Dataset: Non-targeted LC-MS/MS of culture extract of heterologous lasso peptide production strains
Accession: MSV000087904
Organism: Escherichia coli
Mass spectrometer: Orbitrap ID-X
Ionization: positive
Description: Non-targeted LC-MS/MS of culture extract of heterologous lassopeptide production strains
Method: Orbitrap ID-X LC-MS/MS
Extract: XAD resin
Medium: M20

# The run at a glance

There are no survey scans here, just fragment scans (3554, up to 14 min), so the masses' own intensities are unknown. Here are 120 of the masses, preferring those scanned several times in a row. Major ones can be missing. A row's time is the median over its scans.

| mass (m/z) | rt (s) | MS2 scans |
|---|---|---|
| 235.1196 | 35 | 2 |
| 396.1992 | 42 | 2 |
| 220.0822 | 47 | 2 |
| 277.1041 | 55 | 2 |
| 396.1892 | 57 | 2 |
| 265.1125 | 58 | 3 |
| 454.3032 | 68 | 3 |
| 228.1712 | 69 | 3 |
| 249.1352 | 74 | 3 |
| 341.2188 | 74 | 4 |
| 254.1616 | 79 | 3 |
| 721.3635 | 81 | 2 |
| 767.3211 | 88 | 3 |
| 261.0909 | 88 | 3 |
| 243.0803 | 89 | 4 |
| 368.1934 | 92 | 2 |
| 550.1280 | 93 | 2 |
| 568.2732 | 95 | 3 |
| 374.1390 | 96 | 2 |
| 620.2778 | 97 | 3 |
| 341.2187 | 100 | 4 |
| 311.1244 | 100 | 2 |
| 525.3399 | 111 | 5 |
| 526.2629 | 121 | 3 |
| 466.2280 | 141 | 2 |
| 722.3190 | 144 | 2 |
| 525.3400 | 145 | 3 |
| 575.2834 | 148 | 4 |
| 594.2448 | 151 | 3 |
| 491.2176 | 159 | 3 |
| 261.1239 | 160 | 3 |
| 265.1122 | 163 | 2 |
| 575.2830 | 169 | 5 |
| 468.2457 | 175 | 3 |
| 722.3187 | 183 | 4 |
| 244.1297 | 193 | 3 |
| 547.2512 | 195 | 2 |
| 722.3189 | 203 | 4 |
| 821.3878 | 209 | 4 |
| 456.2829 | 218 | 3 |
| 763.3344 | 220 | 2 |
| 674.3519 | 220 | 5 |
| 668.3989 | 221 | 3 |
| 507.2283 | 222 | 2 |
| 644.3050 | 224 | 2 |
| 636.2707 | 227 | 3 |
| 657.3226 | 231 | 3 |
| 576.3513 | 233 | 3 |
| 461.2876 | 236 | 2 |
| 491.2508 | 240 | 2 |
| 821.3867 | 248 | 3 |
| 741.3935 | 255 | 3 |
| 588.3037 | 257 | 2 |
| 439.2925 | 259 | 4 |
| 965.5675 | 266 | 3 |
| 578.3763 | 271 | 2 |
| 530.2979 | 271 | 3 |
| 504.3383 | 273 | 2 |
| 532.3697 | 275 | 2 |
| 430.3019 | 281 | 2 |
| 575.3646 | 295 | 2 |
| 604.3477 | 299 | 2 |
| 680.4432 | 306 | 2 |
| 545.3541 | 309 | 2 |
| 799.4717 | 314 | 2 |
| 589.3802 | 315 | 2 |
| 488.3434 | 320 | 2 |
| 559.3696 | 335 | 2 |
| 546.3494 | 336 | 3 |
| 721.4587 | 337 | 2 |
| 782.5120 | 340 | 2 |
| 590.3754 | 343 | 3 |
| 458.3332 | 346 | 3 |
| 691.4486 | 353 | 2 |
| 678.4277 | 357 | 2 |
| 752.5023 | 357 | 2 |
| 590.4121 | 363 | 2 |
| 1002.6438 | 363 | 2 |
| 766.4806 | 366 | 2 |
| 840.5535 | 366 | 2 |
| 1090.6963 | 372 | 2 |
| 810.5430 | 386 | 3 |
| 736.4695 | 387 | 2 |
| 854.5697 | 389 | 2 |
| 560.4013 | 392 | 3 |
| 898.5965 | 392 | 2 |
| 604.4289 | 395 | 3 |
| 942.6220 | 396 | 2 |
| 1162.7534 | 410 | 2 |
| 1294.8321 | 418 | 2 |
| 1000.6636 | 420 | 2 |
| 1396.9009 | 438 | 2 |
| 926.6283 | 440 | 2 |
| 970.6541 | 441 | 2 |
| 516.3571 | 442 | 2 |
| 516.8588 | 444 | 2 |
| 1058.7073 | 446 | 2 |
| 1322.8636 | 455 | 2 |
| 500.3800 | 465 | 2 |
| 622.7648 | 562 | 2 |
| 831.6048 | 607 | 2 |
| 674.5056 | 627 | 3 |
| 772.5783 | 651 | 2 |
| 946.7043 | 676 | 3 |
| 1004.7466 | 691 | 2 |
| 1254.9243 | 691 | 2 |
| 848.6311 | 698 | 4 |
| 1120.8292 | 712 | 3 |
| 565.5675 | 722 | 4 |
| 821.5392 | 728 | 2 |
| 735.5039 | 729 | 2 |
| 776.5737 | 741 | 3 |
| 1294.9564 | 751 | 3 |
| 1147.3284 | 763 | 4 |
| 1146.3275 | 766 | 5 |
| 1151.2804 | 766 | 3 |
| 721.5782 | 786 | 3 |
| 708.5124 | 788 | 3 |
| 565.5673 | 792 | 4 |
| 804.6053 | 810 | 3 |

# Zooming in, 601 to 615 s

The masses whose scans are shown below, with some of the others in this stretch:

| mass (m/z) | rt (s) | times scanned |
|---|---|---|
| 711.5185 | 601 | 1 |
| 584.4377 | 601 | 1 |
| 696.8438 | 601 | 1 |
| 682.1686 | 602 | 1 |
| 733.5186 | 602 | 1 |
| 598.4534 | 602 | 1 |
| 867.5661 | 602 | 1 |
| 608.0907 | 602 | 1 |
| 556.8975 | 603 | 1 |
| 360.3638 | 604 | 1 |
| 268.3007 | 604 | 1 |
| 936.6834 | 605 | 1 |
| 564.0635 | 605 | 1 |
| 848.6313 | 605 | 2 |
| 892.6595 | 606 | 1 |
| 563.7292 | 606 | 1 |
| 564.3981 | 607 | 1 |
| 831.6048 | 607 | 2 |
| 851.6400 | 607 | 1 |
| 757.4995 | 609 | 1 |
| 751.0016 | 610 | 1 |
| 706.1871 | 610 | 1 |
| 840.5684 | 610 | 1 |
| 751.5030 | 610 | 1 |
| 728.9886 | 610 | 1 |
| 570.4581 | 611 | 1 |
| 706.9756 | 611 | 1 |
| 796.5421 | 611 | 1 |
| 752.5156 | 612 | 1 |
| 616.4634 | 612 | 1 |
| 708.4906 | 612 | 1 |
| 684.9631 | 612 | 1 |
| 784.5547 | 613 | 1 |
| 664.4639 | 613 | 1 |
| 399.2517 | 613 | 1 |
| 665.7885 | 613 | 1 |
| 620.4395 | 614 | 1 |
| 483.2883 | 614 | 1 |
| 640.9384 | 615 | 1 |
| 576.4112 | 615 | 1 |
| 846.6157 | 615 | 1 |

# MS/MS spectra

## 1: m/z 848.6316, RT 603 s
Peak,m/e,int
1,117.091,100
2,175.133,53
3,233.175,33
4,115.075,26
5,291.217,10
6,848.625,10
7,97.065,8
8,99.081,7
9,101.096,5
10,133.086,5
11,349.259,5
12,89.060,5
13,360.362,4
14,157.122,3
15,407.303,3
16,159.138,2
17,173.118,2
Tentative composition C42H90NO15+. Confidence 0.56.
Fragment ions: 848.625 precursor | 349.259 C18H37O6+ | 291.217 C15H31O5+ | 233.175 C12H25O4+ | 175.133 C9H19O3+ | 117.091 C6H13O2+ | 115.075 C6H11O2+ | 101.096 C6H13O+ | 99.081 C6H11O+ | 97.065 C6H9O+ | 89.060 C4H9O2+
Ranked candidates for C42H86O15 [M+NH4]+: CC(O)COC(C)COC(C)COC(C)COC(C)COC(C)COC(C)COC(C)COC(C)COC(C)COC(C)COC(C)COC(C)COC(C)CO, p=0.18 | OCCCOCCCOCCCOCCCOCCCOCCCOCCCOCCCOCCCOCCCOCCCOCCCOCCCOCCCO, p=0.03 | none of these, p=0.79

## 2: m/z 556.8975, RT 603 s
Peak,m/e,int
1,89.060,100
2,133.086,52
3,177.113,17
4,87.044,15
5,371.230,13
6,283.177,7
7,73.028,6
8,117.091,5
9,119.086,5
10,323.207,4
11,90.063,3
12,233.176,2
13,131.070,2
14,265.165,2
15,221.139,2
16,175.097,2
By mass alone: 117.091 C6H13O2+, 89.060 C4H9O2+, 87.044 C4H7O2+, 73.028 C3H5O2+.

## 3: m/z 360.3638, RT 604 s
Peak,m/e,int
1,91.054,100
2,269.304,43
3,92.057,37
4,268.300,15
Cetalkonium, CCCCCCCCCCCCCCCC[N+](C)(C)Cc1ccccc1 or a close isomer (C25H46N, [M]+). Confidence 0.92. Class: Benzene and substituted derivatives.
Fragment ions: 268.300 C18H38N+ | 91.054 C7H7+

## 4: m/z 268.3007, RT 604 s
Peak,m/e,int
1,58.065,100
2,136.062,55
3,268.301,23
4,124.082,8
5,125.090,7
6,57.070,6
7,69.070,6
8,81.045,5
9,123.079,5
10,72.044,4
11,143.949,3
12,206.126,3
Tentative composition C18H38N+. A better scan would help confirm this. Confidence 0.90.
Fragment ions: 268.301 precursor | 69.070 C5H9+ | 58.065 C3H8N+ | 57.070 C4H9+
Ranked candidates for C18H37N [M+H]+: Oleylamine, CCCCCCCCC=CCCCCCCCCN, p=0.23 | N-[(E)-non-6-enyl]nonan-1-amine, CCC=CCCCCCNCCCCCCCCC, p=0.03 | none of these, p=0.74

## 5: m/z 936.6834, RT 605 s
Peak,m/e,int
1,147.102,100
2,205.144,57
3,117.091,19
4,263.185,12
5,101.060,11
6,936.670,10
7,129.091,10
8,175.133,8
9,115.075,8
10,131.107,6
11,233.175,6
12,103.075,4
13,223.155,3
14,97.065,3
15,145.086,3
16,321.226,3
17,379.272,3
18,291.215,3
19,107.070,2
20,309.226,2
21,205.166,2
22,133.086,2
C46H98NO17+; most likely C46H94O17 as [M+NH4]+. No structure assigned. Confidence 0.71.
Fragment ions: 263.185 C13H27O5+ | 233.175 C12H25O4+ | 205.144 C10H21O4+ | 175.133 C9H19O3+ | 147.102 C7H15O3+ | 131.107 C7H15O2+ | 129.091 C7H13O2+ | 117.091 C6H13O2+ | 115.075 C6H11O2+ | 101.060 C5H9O2+
Ranked candidates for C46H94O17 [M+NH4]+: CC(CO)OCC(C)OCC(C)OCC(C)OCC(C)OCC(C)OCC(C)OCC(C)OCC(C)OCC(C)OCC(C)OCC(C)OCC(C)OCC(C)OCCOCCO (in silico), p=0.12 | none of these, p=0.88

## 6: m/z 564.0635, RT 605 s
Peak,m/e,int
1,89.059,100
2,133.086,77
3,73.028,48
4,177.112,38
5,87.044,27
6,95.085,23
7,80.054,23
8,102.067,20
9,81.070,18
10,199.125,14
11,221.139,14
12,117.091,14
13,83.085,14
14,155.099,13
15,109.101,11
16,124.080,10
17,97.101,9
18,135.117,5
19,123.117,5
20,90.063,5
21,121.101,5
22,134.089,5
By mass alone: 135.117 C10H15+, 117.091 C6H13O2+, 109.101 C8H13+, 97.101 C7H13+, 95.085 C7H11+, 89.059 C4H9O2+, 87.044 C4H7O2+, 83.085 C6H11+, 81.070 C6H9+, 73.028 C3H5O2+.

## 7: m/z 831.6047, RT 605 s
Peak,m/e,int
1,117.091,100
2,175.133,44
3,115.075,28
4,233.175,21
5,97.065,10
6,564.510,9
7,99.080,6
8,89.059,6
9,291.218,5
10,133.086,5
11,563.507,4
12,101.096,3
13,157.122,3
[M+H]+ of C42H86O15, probably CC(O)COC(C)COC(C)COC(C)COC(C)COC(C)COC(C)COC(C)COC(C)COC(C)COC(C)COC(C)COC(C)COC(C)CO. Confidence 0.74. Class: Organooxygen compounds.
Fragment ions: 291.218 C15H31O5+ | 233.175 C12H25O4+ | 175.133 C9H19O3+ | 117.091 C6H13O2+ | 115.075 C6H11O2+ | 99.080 C6H11O+ | 97.065 C6H9O+ | 89.059 C4H9O2+
Ranked candidates for C42H86O15 [M+H]+: CC(O)COC(C)COC(C)COC(C)COC(C)COC(C)COC(C)COC(C)COC(C)COC(C)COC(C)COC(C)COC(C)COC(C)CO, p=0.74 | OCCCOCCCOCCCOCCCOCCCOCCCOCCCOCCCOCCCOCCCOCCCOCCCOCCCOCCCO, p=0.03 | none of these, p=0.23

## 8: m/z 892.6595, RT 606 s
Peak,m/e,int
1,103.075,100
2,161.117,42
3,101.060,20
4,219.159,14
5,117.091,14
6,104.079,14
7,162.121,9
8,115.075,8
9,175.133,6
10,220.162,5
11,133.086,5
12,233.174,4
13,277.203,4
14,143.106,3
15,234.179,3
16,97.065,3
C44H94NO16+; most likely C44H90O16 as [M+NH4]+. No structure assigned. Confidence 0.79. Class: Organooxygen compounds.
Fragment ions: 233.174 C12H25O4+ | 219.159 C11H23O4+ | 175.133 C9H19O3+ | 161.117 C8H17O3+ | 117.091 C6H13O2+ | 115.075 C6H11O2+ | 103.075 C5H11O2+ | 101.060 C5H9O2+
Ranked candidates for C44H90O16 [M+NH4]+: CC(O)COC(C)COC(C)COC(C)COC(C)COC(C)COC(C)COC(C)COC(C)COC(C)COC(C)COC(C)COC(C)COC(C)COCCO (in silico), p=0.06 | CC(CO)OCC(C)OCC(C)OCC(C)OCC(C)OCC(C)OCC(C)OCC(C)OCC(C)OCC(C)OCC(C)OCC(C)OCC(C)OCC(C)OCCO (in silico), p=0.05 | none of these, p=0.89

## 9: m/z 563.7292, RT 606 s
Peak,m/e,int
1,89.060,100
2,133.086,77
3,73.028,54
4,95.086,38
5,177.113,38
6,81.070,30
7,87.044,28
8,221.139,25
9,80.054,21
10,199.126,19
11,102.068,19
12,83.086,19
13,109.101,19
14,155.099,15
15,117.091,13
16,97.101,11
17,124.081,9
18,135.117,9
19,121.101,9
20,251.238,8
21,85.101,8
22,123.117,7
By mass alone: 135.117 C10H15+, 123.117 C9H15+, 121.101 C9H13+, 117.091 C6H13O2+, 109.101 C8H13+, 97.101 C7H13+, 95.086 C7H11+, 89.060 C4H9O2+, 87.044 C4H7O2+, 85.101 C6H13+, 83.086 C6H11+, 81.070 C6H9+, 73.028 C3H5O2+.

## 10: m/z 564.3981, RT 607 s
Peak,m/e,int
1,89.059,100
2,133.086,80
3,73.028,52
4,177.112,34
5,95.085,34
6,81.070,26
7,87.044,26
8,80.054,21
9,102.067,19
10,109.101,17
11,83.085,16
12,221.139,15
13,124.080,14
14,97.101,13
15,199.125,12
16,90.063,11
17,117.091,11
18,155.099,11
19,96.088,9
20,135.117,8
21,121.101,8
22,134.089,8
By mass alone: 135.117 C10H15+, 121.101 C9H13+, 117.091 C6H13O2+, 109.101 C8H13+, 97.101 C7H13+, 95.085 C7H11+, 89.059 C4H9O2+, 87.044 C4H7O2+, 83.085 C6H11+, 81.070 C6H9+, 73.028 C3H5O2+.

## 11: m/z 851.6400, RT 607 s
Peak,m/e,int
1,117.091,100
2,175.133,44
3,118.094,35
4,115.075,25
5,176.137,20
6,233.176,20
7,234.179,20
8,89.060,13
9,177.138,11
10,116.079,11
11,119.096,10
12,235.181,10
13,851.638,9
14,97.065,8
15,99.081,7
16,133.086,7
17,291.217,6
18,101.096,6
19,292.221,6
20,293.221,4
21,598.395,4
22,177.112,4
By mass alone: 117.091 C6H13O2+, 115.075 C6H11O2+, 101.096 C6H13O+, 99.081 C6H11O+, 97.065 C6H9O+, 89.060 C4H9O2+.

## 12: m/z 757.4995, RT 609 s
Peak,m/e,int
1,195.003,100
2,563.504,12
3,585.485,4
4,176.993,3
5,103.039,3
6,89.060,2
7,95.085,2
C39H75NaO10P+; most likely C39H75O10P as [M+Na]+. No structure assigned. Confidence 0.97. Class: Glycerophospholipids.
Fragment ions: 585.485 C36H66NaO4+ | 563.504 C36H67O4+ | 195.003 C3H9NaO6P+

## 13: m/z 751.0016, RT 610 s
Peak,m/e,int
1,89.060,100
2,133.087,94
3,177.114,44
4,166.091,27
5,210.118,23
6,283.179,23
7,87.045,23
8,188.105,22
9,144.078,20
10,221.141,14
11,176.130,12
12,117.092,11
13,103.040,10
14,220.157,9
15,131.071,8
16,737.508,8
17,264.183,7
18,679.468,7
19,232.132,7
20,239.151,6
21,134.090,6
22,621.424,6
By mass alone: 103.040 C4H7O3+, 89.060 C4H9O2+, 87.045 C4H7O2+.

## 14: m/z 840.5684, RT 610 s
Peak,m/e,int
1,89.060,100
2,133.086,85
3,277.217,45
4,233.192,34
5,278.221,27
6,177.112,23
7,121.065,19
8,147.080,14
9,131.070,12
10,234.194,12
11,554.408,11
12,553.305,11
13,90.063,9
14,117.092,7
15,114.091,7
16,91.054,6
[M+NH4]+ of C42H78O15, probably Triton X-100.14, CC(C)(C)CC(C)(C)c1ccc(OCCOCCOCCOCCOCCOCCOCCOCCOCCOCCOCCOCCOCCOCCO)cc1. Confidence 0.72. Class: Benzene and substituted derivatives.
Fragment ions: 277.217 C18H29O2+ | 177.112 C8H17O4+ | 147.080 C10H11O+ | 131.070 C6H11O3+ | 121.065 C8H9O+ | 117.092 C6H13O2+ | 91.054 C7H7+ | 89.060 C4H9O2+
Ranked candidates for C42H78O15 [M+NH4]+: Triton X-100.14, CC(C)(C)CC(C)(C)c1ccc(OCCOCCOCCOCCOCCOCCOCCOCCOCCOCCOCCOCCOCCOCCO)cc1, p=0.72 | CCCCCCCCc1ccc(OCCOCCOCCOCCOCCOCCOCCOCCOCCOCCOCCOCCOCCOCCO)cc1, p=0.03 | none of these, p=0.25

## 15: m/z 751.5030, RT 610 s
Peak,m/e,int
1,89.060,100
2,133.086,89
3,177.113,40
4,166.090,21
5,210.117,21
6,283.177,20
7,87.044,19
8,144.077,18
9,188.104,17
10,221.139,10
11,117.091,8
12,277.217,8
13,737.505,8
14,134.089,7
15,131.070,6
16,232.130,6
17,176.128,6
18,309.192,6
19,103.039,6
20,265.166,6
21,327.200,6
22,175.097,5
By mass alone: 144.077 C5H10N3O2+, 131.070 C6H11O3+, 117.091 C6H13O2+, 103.039 C4H7O3+, 89.060 C4H9O2+, 87.044 C4H7O2+.

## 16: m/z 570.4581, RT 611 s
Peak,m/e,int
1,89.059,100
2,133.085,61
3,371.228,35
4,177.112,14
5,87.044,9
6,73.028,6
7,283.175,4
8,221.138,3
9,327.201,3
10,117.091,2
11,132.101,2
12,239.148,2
C29H64NO9+; most likely C29H60O9 as [M+NH4]+. No structure assigned. Confidence 0.95. Class: Organooxygen compounds.
Fragment ions: 371.228 C16H35O9+ | 283.175 C12H27O7+ | 177.112 C8H17O4+ | 89.059 C4H9O2+ | 87.044 C4H7O2+ | 73.028 C3H5O2+
Ranked candidates for C29H60O9 [M+NH4]+: CCCCCCCCCCCC(C)OCCOCCOCCOCCOCCOCCOCCOCCO, p=0.26 | CCCCCCCCCCCCCOCCOCCOCCOCCOCCOCCOCCOCCO, p=0.14 | CCCCCCCCCCC(CC)OCCOCCOCCOCCOCCOCCOCCOCCO (in silico), p=0.04 | CCCCCCC(CCCCCC)OCCOCCOCCOCCOCCOCCOCCOCCO (in silico), p=0.03 | none of these, p=0.53

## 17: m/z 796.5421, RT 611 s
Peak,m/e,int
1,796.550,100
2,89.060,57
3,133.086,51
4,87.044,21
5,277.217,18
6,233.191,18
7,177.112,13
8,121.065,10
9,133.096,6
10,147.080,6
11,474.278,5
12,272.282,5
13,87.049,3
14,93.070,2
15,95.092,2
By mass alone: 121.065 C8H9O+, 89.060 C4H9O2+, 87.044 C4H7O2+.

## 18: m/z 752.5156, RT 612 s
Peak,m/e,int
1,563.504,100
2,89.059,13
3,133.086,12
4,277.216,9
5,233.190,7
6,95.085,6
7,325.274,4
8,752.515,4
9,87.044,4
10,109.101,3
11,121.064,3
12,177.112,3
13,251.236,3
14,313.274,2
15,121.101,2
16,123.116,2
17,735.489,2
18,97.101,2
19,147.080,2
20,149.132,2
C38H74NO13+; most likely C38H70O13 as [M+NH4]+. No structure assigned. A better scan would help confirm this. Confidence 0.74.
Fragment ions: 752.515 precursor | 563.504 C36H67O4+ | 325.274 C20H37O3+ | 277.216 C18H29O2+ | 233.190 C16H25O+ | 95.085 C7H11+ | 89.059 C4H9O2+
Ranked candidates for C38H70O13 [M+NH4]+: CC(C)(C)CC(C)(C)c1ccc(OCCOCCOCCOCCOCCOCCOCCOCCOCCOCCOCCOCCO)cc1, p=0.41 | CCCCCCCCc1ccc(OCCOCCOCCOCCOCCOCCOCCOCCOCCOCCOCCOCCO)cc1, p=0.06 | none of these, p=0.53

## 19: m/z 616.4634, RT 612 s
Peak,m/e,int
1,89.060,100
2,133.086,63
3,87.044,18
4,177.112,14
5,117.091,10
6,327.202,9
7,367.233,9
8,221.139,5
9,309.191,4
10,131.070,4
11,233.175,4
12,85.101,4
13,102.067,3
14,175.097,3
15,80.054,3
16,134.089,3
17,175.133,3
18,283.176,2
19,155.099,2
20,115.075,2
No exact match. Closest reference: Polidocanol, CCCCCCCCCCCCOCCOCCOCCOCCOCCOCCOCCOCCOCCO ([M+NH4]+ 600.4681), shifted by +15.9949 (+O). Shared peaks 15, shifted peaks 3. So [M+NH4]+ of C30H62O11. The link is tentative.
Fragment ions: 327.202 C14H31O8+ | 309.191 C14H29O7+ | 283.176 C12H27O7+ | 221.139 C10H21O5+ | 177.112 C8H17O4+ | 175.097 C8H15O4+ | 131.070 C6H11O3+ | 117.091 C6H13O2+ | 89.060 C4H9O2+ | 87.044 C4H7O2+ | 85.101 C6H13+

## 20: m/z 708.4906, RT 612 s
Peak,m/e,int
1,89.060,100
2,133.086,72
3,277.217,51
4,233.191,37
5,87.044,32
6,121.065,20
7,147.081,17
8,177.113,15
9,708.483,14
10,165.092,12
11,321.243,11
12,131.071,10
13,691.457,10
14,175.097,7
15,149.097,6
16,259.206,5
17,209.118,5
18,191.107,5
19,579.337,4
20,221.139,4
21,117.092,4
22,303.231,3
[M+NH4]+ of C36H66O12; best candidate, uncertain: Octoxynol-11, CC(C)(C)CC(C)(C)c1ccc(OCCOCCOCCOCCOCCOCCOCCOCCOCCOCCOCCO)cc1. Confidence 0.58.
Fragment ions: 708.483 precursor | 579.337 C28H51O12+ | 321.243 C20H33O3+ | 277.217 C18H29O2+ | 259.206 C18H27O+ | 233.191 C16H25O+ | 221.139 C10H21O5+ | 209.118 C12H17O3+ | 191.107 C12H15O2+ | 177.113 C8H17O4+ | 175.097 C8H15O4+ | 165.092 C10H13O2+ | 149.097 C10H13O+ | 147.081 C10H11O+ | 131.071 C6H11O3+ | 121.065 C8H9O+ | 89.060 C4H9O2+ | 87.044 C4H7O2+
Ranked candidates for C36H66O12 [M+NH4]+: Octoxynol-11, CC(C)(C)CC(C)(C)c1ccc(OCCOCCOCCOCCOCCOCCOCCOCCOCCOCCOCCO)cc1, p=0.58 | CCCCCCCCc1ccc(OCCOCCOCCOCCOCCOCCOCCOCCOCCOCCOCCO)cc1, p=0.08 | none of these, p=0.34

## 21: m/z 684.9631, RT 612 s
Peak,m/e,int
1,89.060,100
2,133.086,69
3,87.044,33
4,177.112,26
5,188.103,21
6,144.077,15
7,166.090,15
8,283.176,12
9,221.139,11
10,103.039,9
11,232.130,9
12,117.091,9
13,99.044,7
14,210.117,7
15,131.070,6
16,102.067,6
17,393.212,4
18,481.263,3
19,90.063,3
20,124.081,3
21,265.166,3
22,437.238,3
By mass alone: 144.077 C5H10N3O2+, 131.070 C6H11O3+, 117.091 C6H13O2+, 103.039 C4H7O3+, 99.044 C5H7O2+, 89.060 C4H9O2+, 87.044 C4H7O2+.

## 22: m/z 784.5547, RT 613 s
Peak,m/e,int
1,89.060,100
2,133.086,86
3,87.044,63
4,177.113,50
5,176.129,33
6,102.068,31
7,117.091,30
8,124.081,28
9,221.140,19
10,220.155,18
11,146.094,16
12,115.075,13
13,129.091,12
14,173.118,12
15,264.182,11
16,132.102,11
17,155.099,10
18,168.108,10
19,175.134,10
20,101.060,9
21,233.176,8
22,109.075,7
By mass alone: 173.118 C9H17O3+, 132.102 C6H14NO2+, 129.091 C7H13O2+, 117.091 C6H13O2+, 115.075 C6H11O2+, 101.060 C5H9O2+, 89.060 C4H9O2+, 87.044 C4H7O2+.

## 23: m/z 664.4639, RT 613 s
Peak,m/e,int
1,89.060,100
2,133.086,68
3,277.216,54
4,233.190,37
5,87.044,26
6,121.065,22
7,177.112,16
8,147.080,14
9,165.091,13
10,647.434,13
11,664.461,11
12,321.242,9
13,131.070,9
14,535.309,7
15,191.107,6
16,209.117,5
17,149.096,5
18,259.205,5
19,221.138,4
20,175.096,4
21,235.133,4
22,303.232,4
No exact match. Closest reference: Nonoxynol-9, CCCCCCCCCc1ccc(OCCOCCOCCOCCOCCOCCOCCOCCOCCO)cc1 ([M+NH4]+ 634.4525), shifted by +30.0106 (+CH2O). (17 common, 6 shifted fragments) Ion C34H66NO11+, neutral C34H62O11. The formula is firmer than the structure.
Fragment ions: 664.461 precursor | 321.242 C20H33O3+ | 303.232 C20H31O2+ | 277.216 C18H29O2+ | 221.138 C10H21O5+ | 209.117 C12H17O3+ | 191.107 C12H15O2+ | 177.112 C8H17O4+ | 175.096 C8H15O4+ | 165.091 C10H13O2+ | 149.096 C10H13O+ | 147.080 C10H11O+ | 131.070 C6H11O3+ | 121.065 C8H9O+ | 89.060 C4H9O2+ | 87.044 C4H7O2+

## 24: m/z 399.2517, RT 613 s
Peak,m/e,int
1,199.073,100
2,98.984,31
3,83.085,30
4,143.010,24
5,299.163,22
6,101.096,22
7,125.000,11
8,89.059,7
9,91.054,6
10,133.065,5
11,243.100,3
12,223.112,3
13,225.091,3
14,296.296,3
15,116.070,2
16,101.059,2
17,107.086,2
Formula C18H39O7P, ion [M+H]+. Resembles Tri(butoxyethyl)phosphate (CCCCOCCOP(=O)(OCCOCCCC)OCCOCCCC) but not peak for peak; possibly an isomer. (Organic phosphoric acids and derivatives).
Fragment ions: 299.163 C12H28O6P+ | 243.100 C8H20O6P+ | 199.073 C6H16O5P+ | 143.010 C2H8O5P+ | 125.000 C2H6O4P+ | 101.096 C6H13O+ | 98.984 H4O4P+ | 83.085 C6H11+

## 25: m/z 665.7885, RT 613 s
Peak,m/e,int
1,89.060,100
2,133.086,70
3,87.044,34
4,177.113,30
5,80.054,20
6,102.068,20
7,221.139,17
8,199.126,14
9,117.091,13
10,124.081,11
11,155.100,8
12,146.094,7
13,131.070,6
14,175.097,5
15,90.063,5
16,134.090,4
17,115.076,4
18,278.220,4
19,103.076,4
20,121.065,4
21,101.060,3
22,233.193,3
By mass alone: 131.070 C6H11O3+, 117.091 C6H13O2+, 89.060 C4H9O2+, 87.044 C4H7O2+.

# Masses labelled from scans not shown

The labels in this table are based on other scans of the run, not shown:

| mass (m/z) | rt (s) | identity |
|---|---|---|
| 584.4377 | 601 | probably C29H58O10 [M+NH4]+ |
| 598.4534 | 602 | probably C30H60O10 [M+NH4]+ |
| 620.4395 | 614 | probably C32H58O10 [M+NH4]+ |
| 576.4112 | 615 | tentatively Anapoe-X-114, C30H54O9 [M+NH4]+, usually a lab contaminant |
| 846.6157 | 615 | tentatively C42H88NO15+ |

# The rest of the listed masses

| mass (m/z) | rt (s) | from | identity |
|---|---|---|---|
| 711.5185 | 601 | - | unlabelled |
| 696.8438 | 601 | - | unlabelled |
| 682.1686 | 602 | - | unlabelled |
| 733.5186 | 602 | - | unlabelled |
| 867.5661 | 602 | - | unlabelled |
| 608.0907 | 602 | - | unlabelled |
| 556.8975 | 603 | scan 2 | unlabelled |
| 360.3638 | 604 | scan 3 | Cetalkonium or an isomer, C25H46N [M]+, usually a lab contaminant |
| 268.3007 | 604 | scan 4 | tentatively C18H38N+ |
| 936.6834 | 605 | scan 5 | probably C46H94O17 [M+NH4]+ |
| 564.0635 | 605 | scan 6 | unlabelled |
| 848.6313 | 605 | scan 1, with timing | probably [M+NH4]+ of the molecule that gives 831.6048 (C42H86O15), usually a lab contaminant |
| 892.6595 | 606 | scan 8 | probably C44H90O16 [M+NH4]+ |
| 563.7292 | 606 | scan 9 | unlabelled |
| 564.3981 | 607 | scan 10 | unlabelled |
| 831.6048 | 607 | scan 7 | likely CC(O)COC(C)COC(C)COC(C)COC(C)COC(C)COC(C)COC(C)COC(C)COC(C)COC(C)COC(C)COC(C)COC(C)CO, C42H86O15 [M+H]+, usually a lab contaminant |
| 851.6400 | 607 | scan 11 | unlabelled |
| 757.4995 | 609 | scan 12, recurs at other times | probably C39H75O10P [M+Na]+ (perhaps background, or a peak's tail) |
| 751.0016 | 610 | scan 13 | unlabelled |
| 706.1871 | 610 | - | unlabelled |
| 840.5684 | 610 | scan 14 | likely Triton X-100.14, C42H78O15 [M+NH4]+, usually a lab contaminant |
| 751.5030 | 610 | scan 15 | unlabelled |
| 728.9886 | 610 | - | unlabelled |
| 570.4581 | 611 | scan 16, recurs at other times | probably C29H60O9 [M+NH4]+ (perhaps background, or a peak's tail) |
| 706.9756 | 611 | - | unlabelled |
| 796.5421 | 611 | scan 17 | unlabelled |
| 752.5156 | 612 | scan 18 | probably C38H70O13 [M+NH4]+ |
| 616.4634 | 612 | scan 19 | probably C30H62O11 [M+NH4]+ |
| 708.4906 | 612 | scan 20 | tentatively Octoxynol-11, C36H66O12 [M+NH4]+, usually a lab contaminant |
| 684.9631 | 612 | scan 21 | unlabelled |
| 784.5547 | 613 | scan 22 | unlabelled |
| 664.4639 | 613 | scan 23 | probably C34H62O11 [M+NH4]+ |
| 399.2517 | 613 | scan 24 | tentatively Tri(butoxyethyl)phosphate or an isomer, C18H39O7P [M+H]+, usually a lab contaminant |
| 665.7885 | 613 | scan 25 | unlabelled |
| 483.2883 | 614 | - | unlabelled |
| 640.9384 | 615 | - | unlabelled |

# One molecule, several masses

- At 607 s, 2 masses probably come from one molecule, likely CC(O)COC(C)COC(C)COC(C)COC(C)COC(C)COC(C)COC(C)COC(C)COC(C)COC(C)COC(C)COC(C)COC(C)CO (C42H86O15), usually a lab contaminant: 831.6048 [M+H]+ and 848.6313 [M+NH4]+.